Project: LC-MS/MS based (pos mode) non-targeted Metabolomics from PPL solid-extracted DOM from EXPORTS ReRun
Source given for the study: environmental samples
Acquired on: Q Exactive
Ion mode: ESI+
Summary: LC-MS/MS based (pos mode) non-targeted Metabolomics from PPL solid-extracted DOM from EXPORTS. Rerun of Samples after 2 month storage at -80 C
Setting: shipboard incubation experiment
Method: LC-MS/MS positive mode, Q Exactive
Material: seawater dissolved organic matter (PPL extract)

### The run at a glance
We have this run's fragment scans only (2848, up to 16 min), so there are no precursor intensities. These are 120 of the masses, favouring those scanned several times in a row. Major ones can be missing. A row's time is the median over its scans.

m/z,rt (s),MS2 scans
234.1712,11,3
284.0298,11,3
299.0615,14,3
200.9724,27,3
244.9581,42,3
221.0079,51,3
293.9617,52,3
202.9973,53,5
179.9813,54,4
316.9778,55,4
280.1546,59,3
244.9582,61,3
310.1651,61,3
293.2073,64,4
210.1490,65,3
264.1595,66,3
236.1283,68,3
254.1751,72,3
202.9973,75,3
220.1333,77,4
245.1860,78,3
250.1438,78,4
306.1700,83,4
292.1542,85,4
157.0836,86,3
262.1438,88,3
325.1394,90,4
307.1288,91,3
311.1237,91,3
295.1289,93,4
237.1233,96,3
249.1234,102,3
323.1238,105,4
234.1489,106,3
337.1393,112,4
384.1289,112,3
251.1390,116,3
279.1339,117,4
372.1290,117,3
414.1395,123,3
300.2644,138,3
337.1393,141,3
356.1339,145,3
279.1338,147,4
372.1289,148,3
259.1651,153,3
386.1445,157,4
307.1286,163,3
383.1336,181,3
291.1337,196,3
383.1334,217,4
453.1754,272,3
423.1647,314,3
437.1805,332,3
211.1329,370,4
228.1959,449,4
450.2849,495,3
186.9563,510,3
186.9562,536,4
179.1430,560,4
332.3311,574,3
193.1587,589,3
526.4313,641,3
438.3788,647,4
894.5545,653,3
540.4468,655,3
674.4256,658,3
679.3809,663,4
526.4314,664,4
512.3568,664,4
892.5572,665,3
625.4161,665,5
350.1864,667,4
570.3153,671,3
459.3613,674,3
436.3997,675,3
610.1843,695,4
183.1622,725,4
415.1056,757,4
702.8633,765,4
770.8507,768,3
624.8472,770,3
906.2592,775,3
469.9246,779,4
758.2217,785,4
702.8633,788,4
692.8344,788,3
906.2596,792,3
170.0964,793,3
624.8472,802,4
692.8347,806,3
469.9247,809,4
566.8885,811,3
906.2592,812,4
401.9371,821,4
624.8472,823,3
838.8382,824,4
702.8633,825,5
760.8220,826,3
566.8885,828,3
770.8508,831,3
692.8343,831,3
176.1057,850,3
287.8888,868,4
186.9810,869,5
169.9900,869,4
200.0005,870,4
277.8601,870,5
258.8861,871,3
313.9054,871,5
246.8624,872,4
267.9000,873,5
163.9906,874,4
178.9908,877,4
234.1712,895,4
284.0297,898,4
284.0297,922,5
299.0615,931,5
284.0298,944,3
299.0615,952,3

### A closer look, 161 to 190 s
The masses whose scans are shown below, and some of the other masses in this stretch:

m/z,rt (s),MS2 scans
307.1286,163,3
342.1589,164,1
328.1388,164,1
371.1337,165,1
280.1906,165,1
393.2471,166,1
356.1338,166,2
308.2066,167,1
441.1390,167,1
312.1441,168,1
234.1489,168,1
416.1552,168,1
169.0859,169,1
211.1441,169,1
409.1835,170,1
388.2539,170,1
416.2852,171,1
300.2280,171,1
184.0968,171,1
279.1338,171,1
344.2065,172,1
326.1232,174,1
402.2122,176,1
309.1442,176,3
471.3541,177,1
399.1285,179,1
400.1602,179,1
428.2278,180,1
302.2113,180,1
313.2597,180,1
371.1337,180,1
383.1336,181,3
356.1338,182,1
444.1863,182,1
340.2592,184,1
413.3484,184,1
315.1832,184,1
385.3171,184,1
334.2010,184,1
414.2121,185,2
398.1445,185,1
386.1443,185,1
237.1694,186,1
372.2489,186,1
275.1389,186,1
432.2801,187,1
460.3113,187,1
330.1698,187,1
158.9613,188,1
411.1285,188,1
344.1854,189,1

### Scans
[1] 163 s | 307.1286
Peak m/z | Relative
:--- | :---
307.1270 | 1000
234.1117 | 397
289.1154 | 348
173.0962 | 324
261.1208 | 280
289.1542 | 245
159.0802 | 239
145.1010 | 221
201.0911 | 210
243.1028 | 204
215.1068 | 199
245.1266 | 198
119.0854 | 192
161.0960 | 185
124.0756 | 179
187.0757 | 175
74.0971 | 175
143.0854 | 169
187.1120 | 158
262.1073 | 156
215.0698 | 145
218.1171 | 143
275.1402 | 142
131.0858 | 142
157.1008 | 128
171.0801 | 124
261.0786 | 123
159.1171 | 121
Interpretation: Losses from the precursor: CH3NO to 262.1073. Low-mass fragments fit 161.0960 C11H13O+, 145.1010 C11H13+, 143.0854 C11H11+, 131.0858 C10H11+, 124.0756 C7H10NO+, 119.0854 C9H11+.

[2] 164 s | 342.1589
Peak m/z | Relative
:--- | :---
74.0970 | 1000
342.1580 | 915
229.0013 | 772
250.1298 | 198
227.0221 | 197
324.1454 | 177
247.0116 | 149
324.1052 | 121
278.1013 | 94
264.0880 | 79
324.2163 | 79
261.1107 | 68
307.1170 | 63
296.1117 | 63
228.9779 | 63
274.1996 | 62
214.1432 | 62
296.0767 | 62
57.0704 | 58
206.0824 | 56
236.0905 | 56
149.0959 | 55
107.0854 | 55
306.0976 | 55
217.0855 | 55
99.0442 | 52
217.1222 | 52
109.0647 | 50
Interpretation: Low-mass fragments fit 149.0959 C10H13O+, 107.0854 C8H11+, 99.0442 C5H7O2+, 74.0970 C4H12N+, 57.0704 C4H9+.

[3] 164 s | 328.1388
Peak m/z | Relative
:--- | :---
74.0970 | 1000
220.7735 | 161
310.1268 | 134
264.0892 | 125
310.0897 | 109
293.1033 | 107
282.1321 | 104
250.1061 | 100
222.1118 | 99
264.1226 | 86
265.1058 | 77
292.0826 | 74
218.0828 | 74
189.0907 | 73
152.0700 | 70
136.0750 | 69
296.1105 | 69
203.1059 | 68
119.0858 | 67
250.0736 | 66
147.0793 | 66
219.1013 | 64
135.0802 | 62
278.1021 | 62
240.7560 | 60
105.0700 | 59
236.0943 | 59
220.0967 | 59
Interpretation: Ion C15H22NO7+, likely [M+H]+ of C15H21NO7; structure open. A better scan would help confirm this. (p = 0.81).
Fragment ions: 293.1033 = C15H17O6+ | 278.1021 = C14H16NO5+ | 264.1226 = C14H18NO4+ | 220.0967 = C12H14NO3+ | 219.1013 = C13H15O3+ | 189.0907 = C12H13O2+ | 152.0700 = C8H10NO2+ | 136.0750 = C8H10NO+ | 135.0802 = C9H11O+ | 119.0858 = C9H11+ | 105.0700 = C8H9+ | 74.0970 = C4H12N+
Ranked candidates for C15H21NO7 [M+H]+: 0.26 Sesbanimide A, C=C1COC(O)(C2OCOC(C3CC(=O)NC(=O)C3)C2O)C1C | 0.11 Sesbanimide D, C=C(CO)C(C)C(=O)C1OCOC(C2CC(=O)NC(=O)C2)C1O | 0.07 C=C1CC(C)C(O)(C2OCOC(C3CC(=O)N=C(O)C3)C2O)O1 | 0.04 CC(=CC1OC(=O)C(C)C1O)C1CNC(C(=O)O)C1CC(=O)O | 0.52 none of these

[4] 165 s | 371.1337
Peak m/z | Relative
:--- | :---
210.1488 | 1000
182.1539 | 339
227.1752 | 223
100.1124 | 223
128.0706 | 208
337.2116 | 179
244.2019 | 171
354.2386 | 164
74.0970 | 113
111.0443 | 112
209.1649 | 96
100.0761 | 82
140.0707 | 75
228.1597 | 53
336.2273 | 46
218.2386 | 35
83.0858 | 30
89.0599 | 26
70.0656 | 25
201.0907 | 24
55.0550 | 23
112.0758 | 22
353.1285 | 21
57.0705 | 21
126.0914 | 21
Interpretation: Ion formula C17H23O9+; adduct and structure open. A better scan would help confirm this. Much of the strong signal is not assigned to this ion.

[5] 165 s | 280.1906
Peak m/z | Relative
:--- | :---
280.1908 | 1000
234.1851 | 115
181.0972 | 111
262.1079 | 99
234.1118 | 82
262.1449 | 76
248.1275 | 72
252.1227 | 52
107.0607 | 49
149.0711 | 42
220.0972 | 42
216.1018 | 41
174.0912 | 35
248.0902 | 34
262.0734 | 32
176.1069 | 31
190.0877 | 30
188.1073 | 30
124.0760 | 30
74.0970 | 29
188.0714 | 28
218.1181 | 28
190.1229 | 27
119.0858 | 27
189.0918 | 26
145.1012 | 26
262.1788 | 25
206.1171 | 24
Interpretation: Best ion formula, uncertain: C16H26NO3+.

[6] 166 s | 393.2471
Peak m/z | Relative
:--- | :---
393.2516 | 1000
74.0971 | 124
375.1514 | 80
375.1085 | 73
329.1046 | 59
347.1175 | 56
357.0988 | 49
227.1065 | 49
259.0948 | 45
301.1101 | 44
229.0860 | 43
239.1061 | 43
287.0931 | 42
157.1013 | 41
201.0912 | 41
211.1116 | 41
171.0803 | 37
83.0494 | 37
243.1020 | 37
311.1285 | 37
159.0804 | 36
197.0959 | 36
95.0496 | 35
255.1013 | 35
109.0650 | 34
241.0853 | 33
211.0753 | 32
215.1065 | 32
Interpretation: Low-mass fragments fit 171.0803 C12H11O+, 159.0804 C11H11O+, 157.1013 C12H13+, 109.0650 C7H9O+, 95.0496 C6H7O+, 83.0494 C5H7O+.

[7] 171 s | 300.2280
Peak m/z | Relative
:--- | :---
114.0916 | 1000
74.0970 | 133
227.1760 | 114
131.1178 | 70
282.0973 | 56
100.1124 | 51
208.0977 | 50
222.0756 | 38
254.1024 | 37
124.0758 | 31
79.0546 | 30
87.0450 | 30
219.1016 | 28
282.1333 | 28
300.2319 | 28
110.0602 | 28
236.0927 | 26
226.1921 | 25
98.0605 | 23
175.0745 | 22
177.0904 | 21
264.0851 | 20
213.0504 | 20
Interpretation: Ion C15H30N3O3+, likely [M+H]+ of C15H29N3O3; structure open. (p = 0.90). Likely class: Carboxylic acids and derivatives.
Fragment ions: 300.2319 = C15H30N3O3+ (precursor) | 227.1760 = C12H23N2O2+ | 131.1178 = C6H15N2O+ | 114.0916 = C6H12NO+ | 100.1124 = C6H14N+ | 74.0970 = C4H12N+

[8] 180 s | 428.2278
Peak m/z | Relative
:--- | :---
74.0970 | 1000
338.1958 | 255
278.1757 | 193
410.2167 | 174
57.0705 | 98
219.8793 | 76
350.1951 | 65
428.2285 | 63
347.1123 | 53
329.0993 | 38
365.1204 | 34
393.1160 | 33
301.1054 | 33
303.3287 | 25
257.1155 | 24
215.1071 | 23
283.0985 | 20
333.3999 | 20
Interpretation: Best ion formula, uncertain: C21H34NO8+. (p = 0.61).
Fragment ions: 428.2285 = C21H34NO8+ (precursor) | 338.1958 = C18H28NO5+ | 278.1757 = C16H24NO3+ | 74.0970 = C4H12N+ | 57.0705 = C4H9+

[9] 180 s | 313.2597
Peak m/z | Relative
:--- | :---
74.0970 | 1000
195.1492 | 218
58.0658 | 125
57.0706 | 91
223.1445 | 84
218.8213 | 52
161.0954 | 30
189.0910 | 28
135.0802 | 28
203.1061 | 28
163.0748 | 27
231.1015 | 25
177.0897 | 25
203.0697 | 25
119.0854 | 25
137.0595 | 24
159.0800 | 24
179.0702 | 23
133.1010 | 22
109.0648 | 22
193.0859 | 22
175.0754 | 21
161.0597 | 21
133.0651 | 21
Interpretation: Candidate ion formulas, none certain: C16H33N4O2+ 0.18. Low-mass fragments fit 74.0970 C4H12N+.

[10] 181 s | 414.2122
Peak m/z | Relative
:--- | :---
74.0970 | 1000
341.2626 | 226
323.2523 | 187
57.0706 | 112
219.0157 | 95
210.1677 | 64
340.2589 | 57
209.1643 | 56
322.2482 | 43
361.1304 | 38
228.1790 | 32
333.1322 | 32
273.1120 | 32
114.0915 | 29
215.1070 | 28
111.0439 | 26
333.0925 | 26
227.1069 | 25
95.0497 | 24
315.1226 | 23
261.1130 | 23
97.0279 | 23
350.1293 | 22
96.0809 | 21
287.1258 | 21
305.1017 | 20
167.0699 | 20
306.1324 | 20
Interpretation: Best ion formula, uncertain: C20H32NO8+. (p = 0.51).
Fragment ions: 74.0970 = C4H12N+ | 57.0706 = C4H9+

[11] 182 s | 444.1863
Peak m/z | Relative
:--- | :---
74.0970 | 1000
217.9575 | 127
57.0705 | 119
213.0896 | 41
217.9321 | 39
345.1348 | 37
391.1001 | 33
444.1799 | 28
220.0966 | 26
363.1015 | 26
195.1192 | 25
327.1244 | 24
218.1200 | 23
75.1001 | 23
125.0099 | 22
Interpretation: Candidate ion formulas, none certain: C20H30NO10+ 0.64. Low-mass fragments fit 74.0970 C4H12N+.

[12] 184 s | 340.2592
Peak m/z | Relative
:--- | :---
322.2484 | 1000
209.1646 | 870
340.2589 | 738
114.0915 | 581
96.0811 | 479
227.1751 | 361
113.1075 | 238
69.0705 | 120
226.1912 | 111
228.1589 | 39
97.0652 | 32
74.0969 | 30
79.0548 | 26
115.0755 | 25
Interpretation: Ion formula C18H34N3O3+; adduct and structure open. (p = 0.99). Likely class: Lactams.
Fragment ions: 340.2589 = C18H34N3O3+ (precursor) | 227.1751 = C12H23N2O2+ | 226.1912 = C12H24N3O+ | 209.1646 = C12H21N2O+ | 114.0915 = C6H12NO+ | 113.1075 = C6H13N2+ | 96.0811 = C6H10N+ | 69.0705 = C5H9+

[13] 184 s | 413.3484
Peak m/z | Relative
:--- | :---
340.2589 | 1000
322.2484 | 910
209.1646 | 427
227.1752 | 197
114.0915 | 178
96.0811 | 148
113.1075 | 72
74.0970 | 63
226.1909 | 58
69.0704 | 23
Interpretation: Low-mass fragments fit 114.0915 C6H12NO+, 113.1075 C6H13N2+, 96.0811 C6H10N+, 74.0970 C4H12N+.

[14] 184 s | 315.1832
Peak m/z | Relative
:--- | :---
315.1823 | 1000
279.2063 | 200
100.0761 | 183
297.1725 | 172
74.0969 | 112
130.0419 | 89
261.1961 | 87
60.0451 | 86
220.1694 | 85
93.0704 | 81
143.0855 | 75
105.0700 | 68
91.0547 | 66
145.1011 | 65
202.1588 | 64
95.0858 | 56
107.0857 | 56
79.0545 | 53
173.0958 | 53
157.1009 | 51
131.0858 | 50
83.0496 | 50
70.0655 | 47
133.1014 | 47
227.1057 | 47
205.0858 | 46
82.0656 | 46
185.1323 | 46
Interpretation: Losses from the precursor: H2O to 297.1725, HCl to 279.2063. Low-mass fragments fit 145.1011 C11H13+, 143.0855 C11H11+, 133.1014 C10H13+, 131.0858 C10H11+, 107.0857 C8H11+, 105.0700 C8H9+, 100.0761 C5H10NO+, 95.0858 C7H11+, 93.0704 C7H9+, 91.0547 C7H7+, 83.0496 C5H7O+, 82.0656 C5H8N+, 79.0545 C6H7+, 74.0969 C4H12N+, 70.0655 C4H8N+. Commonly read as 91.0547 (benzyl or tropylium), 70.0655 (proline immonium), though other structures fit.

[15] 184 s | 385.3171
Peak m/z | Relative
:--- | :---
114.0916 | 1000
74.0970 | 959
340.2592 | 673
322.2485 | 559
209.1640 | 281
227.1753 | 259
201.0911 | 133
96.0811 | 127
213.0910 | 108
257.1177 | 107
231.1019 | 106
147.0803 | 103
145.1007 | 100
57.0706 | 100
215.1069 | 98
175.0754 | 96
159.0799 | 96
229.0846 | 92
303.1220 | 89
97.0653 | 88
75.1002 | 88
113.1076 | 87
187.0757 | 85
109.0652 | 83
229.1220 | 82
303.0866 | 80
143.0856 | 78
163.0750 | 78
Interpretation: Candidate ion formulas, none certain: C20H41N4O3+ 0.16. Losses from the precursor: C2H7N to 340.2592. Low-mass fragments fit 147.0803 C10H11O+, 143.0856 C11H11+, 114.0916 C6H12NO+, 113.1076 C6H13N2+, 109.0652 C7H9O+, 97.0653 C6H9O+, 96.0811 C6H10N+, 74.0970 C4H12N+.

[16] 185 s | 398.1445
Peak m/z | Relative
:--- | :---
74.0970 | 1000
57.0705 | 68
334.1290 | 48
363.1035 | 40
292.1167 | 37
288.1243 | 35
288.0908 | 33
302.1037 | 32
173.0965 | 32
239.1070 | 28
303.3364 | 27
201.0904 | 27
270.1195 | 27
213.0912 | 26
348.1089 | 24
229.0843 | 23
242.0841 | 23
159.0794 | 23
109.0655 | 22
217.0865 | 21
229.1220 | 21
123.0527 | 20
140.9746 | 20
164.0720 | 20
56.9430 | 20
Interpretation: Best ion formula, uncertain: C18H24NO9+. A better scan would help confirm this. (p = 0.77).
Fragment ions: 334.1290 = C17H20NO6+ | 57.0705 = C4H9+

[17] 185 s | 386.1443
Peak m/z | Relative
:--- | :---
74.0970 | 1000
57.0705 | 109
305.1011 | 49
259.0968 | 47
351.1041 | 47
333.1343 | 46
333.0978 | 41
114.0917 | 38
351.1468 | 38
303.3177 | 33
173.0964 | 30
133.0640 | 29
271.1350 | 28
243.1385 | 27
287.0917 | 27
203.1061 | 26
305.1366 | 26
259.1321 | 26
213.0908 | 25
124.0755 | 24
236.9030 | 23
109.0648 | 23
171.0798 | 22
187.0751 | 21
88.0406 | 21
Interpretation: Best ion formula, uncertain: C17H24NO9+. A better scan would help confirm this. (p = 0.87).
Fragment ions: 333.0978 = C17H17O7+ | 259.0968 = C15H15O4+ | 57.0705 = C4H9+

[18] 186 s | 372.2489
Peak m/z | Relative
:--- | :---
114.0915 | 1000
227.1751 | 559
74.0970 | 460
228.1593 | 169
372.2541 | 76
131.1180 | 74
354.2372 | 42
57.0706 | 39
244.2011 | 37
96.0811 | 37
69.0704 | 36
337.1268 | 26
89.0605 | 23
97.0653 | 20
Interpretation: Ion C18H34N3O5+, likely [M+H]+ of C18H33N3O5; structure open. (p = 0.84).
Fragment ions: 372.2541 = C18H34N3O5+ (precursor) | 228.1593 = C12H22NO3+ | 227.1751 = C12H23N2O2+ | 131.1180 = C6H15N2O+ | 114.0915 = C6H12NO+ | 74.0970 = C4H12N+

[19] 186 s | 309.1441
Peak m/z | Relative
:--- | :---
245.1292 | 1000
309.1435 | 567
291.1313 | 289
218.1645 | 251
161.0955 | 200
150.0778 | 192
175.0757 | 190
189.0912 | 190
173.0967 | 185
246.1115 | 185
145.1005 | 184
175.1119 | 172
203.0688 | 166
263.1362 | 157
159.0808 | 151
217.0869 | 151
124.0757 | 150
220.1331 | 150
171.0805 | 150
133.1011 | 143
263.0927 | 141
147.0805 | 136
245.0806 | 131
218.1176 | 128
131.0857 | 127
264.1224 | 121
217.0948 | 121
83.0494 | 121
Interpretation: Ion formula C15H21N2O5+; adduct and structure open. A better scan would help confirm this. (p = 0.97).
Fragment ions: 309.1435 = C15H21N2O5+ (precursor) | 263.0927 = C14H15O5+ | 245.1292 = C14H17N2O2+ | 245.0806 = C14H13O4+ | 220.1331 = C13H18NO2+ | 218.1176 = C13H16NO2+ | 217.0869 = C13H13O3+ | 189.0912 = C12H13O2+ | 175.1119 = C12H15O+ | 175.0757 = C11H11O2+ | 173.0967 = C12H13O+ | 171.0805 = C12H11O+ | 161.0955 = C11H13O+ | 159.0808 = C11H11O+ | 147.0805 = C10H11O+ | 145.1005 = C11H13+ | 133.1011 = C10H13+ | 131.0857 = C10H11+ | 124.0757 = C7H10NO+ | 83.0494 = C5H7O+

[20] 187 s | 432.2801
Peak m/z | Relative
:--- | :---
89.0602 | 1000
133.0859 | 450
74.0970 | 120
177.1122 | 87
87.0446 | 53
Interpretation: Likely Nonaethylene glycol, OCCOCCOCCOCCOCCOCCOCCOCCOCCO (C18H38O10, [M+NH4]+). (p = 0.87). Likely class: Organooxygen compounds.
Fragment ions: 177.1122 = C8H17O4+ (*CCOCCOCCOCCO) | 133.0859 = C6H13O3+ (*CCOCCOCCO) | 89.0602 = C4H9O2+ (*CCOCCO) | 87.0446 = C4H7O2+
Ranked candidates for C18H38O10 [M+NH4]+: 0.87 Nonaethylene glycol, OCCOCCOCCOCCOCCOCCOCCOCCOCCO | 0.13 none of these

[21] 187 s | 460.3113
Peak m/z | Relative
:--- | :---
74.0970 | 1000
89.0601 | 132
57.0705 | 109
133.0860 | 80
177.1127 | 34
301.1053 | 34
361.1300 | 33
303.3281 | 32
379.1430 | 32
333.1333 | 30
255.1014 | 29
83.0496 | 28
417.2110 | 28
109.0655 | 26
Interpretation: Low-mass fragments fit 133.0860 C6H13O3+, 89.0601 C4H9O2+, 74.0970 C4H12N+.

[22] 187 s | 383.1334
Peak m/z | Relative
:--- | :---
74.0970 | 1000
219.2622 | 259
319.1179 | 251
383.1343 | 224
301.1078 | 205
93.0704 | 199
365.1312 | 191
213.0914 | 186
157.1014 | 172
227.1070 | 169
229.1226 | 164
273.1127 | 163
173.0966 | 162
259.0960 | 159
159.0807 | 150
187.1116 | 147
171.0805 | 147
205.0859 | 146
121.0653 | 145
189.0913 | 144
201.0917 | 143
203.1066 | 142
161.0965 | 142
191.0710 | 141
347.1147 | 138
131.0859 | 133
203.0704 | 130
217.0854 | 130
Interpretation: Ion C18H23O9+, likely [M+H]+ of C18H22O9; structure open. (p = 0.92).
Fragment ions: 383.1343 = C18H23O9+ (precursor) | 319.1179 = C17H19O6+ | 301.1078 = C17H17O5+ | 273.1127 = C16H17O4+ | 259.0960 = C15H15O4+ | 229.1226 = C15H17O2+ | 227.1070 = C15H15O2+ | 217.0854 = C13H13O3+ | 213.0914 = C14H13O2+ | 205.0859 = C12H13O3+ | 203.1066 = C13H15O2+ | 203.0704 = C12H11O3+ | 201.0917 = C13H13O2+ | 191.0710 = C11H11O3+ | 189.0913 = C12H13O2+ | 187.1116 = C13H15O+ | 173.0966 = C12H13O+ | 171.0805 = C12H11O+ | 161.0965 = C11H13O+ | 159.0807 = C11H11O+ | 157.1014 = C12H13+ | 131.0859 = C10H11+ | 121.0653 = C8H9O+ | 93.0704 = C7H9+

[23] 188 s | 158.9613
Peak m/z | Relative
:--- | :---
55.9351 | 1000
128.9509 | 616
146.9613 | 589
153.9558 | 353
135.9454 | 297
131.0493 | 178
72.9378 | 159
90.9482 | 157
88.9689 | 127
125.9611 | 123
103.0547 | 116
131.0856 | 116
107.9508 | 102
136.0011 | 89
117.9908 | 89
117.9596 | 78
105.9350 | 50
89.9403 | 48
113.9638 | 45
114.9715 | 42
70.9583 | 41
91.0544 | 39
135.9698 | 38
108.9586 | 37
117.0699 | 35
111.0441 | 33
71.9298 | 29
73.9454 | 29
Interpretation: Likely salt cluster ion. (p = 0.80)

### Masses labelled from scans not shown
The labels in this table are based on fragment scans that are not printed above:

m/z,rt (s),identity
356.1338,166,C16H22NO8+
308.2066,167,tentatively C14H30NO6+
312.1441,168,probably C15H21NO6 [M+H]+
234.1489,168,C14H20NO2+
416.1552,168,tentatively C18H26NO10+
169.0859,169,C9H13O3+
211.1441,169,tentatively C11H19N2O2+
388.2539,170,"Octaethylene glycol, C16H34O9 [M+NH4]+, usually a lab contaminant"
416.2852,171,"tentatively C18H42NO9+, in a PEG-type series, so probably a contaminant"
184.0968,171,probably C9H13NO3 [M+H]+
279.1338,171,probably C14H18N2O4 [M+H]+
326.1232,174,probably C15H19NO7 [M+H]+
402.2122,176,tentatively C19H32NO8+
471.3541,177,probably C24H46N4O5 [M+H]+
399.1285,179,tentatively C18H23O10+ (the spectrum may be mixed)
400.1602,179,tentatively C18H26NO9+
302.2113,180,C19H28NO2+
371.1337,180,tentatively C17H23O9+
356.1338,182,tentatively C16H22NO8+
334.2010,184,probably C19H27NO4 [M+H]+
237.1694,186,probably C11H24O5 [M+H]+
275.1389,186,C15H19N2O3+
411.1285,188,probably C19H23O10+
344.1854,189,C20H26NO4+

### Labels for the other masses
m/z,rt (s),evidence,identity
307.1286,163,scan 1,unassigned
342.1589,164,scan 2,unassigned
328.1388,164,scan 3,probably C15H21NO7 [M+H]+
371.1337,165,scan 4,probably C17H23O9+ (the spectrum may be mixed)
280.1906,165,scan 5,tentatively C16H26NO3+
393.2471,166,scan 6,unassigned
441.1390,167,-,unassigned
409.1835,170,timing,"probably [M+K]+ of the molecule that gives 388.2539 (Octaethylene glycol), usually a lab contaminant"
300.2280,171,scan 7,probably C15H29N3O3 [M+H]+
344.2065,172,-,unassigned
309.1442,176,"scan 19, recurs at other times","probably C15H21N2O5+ (perhaps background, or a peak's tail)"
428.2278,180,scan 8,tentatively C21H34NO8+
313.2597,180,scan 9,unassigned
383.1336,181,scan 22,probably C18H22O9 [M+H]+
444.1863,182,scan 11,unassigned
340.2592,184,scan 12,C18H34N3O3+
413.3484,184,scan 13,unassigned
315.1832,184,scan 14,unassigned
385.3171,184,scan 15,unassigned
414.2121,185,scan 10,tentatively C20H32NO8+
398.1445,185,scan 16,tentatively C18H24NO9+
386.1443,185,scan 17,tentatively C17H24NO9+
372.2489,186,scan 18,probably C18H33N3O5 [M+H]+
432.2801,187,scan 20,"likely Nonaethylene glycol, C18H38O10 [M+NH4]+, usually a lab contaminant"
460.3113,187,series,"probably an ethoxylated polymer, in a series 44.026 Da apart in neutral mass"
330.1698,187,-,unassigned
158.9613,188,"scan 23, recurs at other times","probably a salt cluster ion (perhaps background, or a peak's tail)"

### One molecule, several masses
- At 170 s, 2 masses probably come from one molecule, Octaethylene glycol (C16H34O9), usually a lab contaminant: 388.2539 [M+NH4]+ and 409.1835 [M+K]+.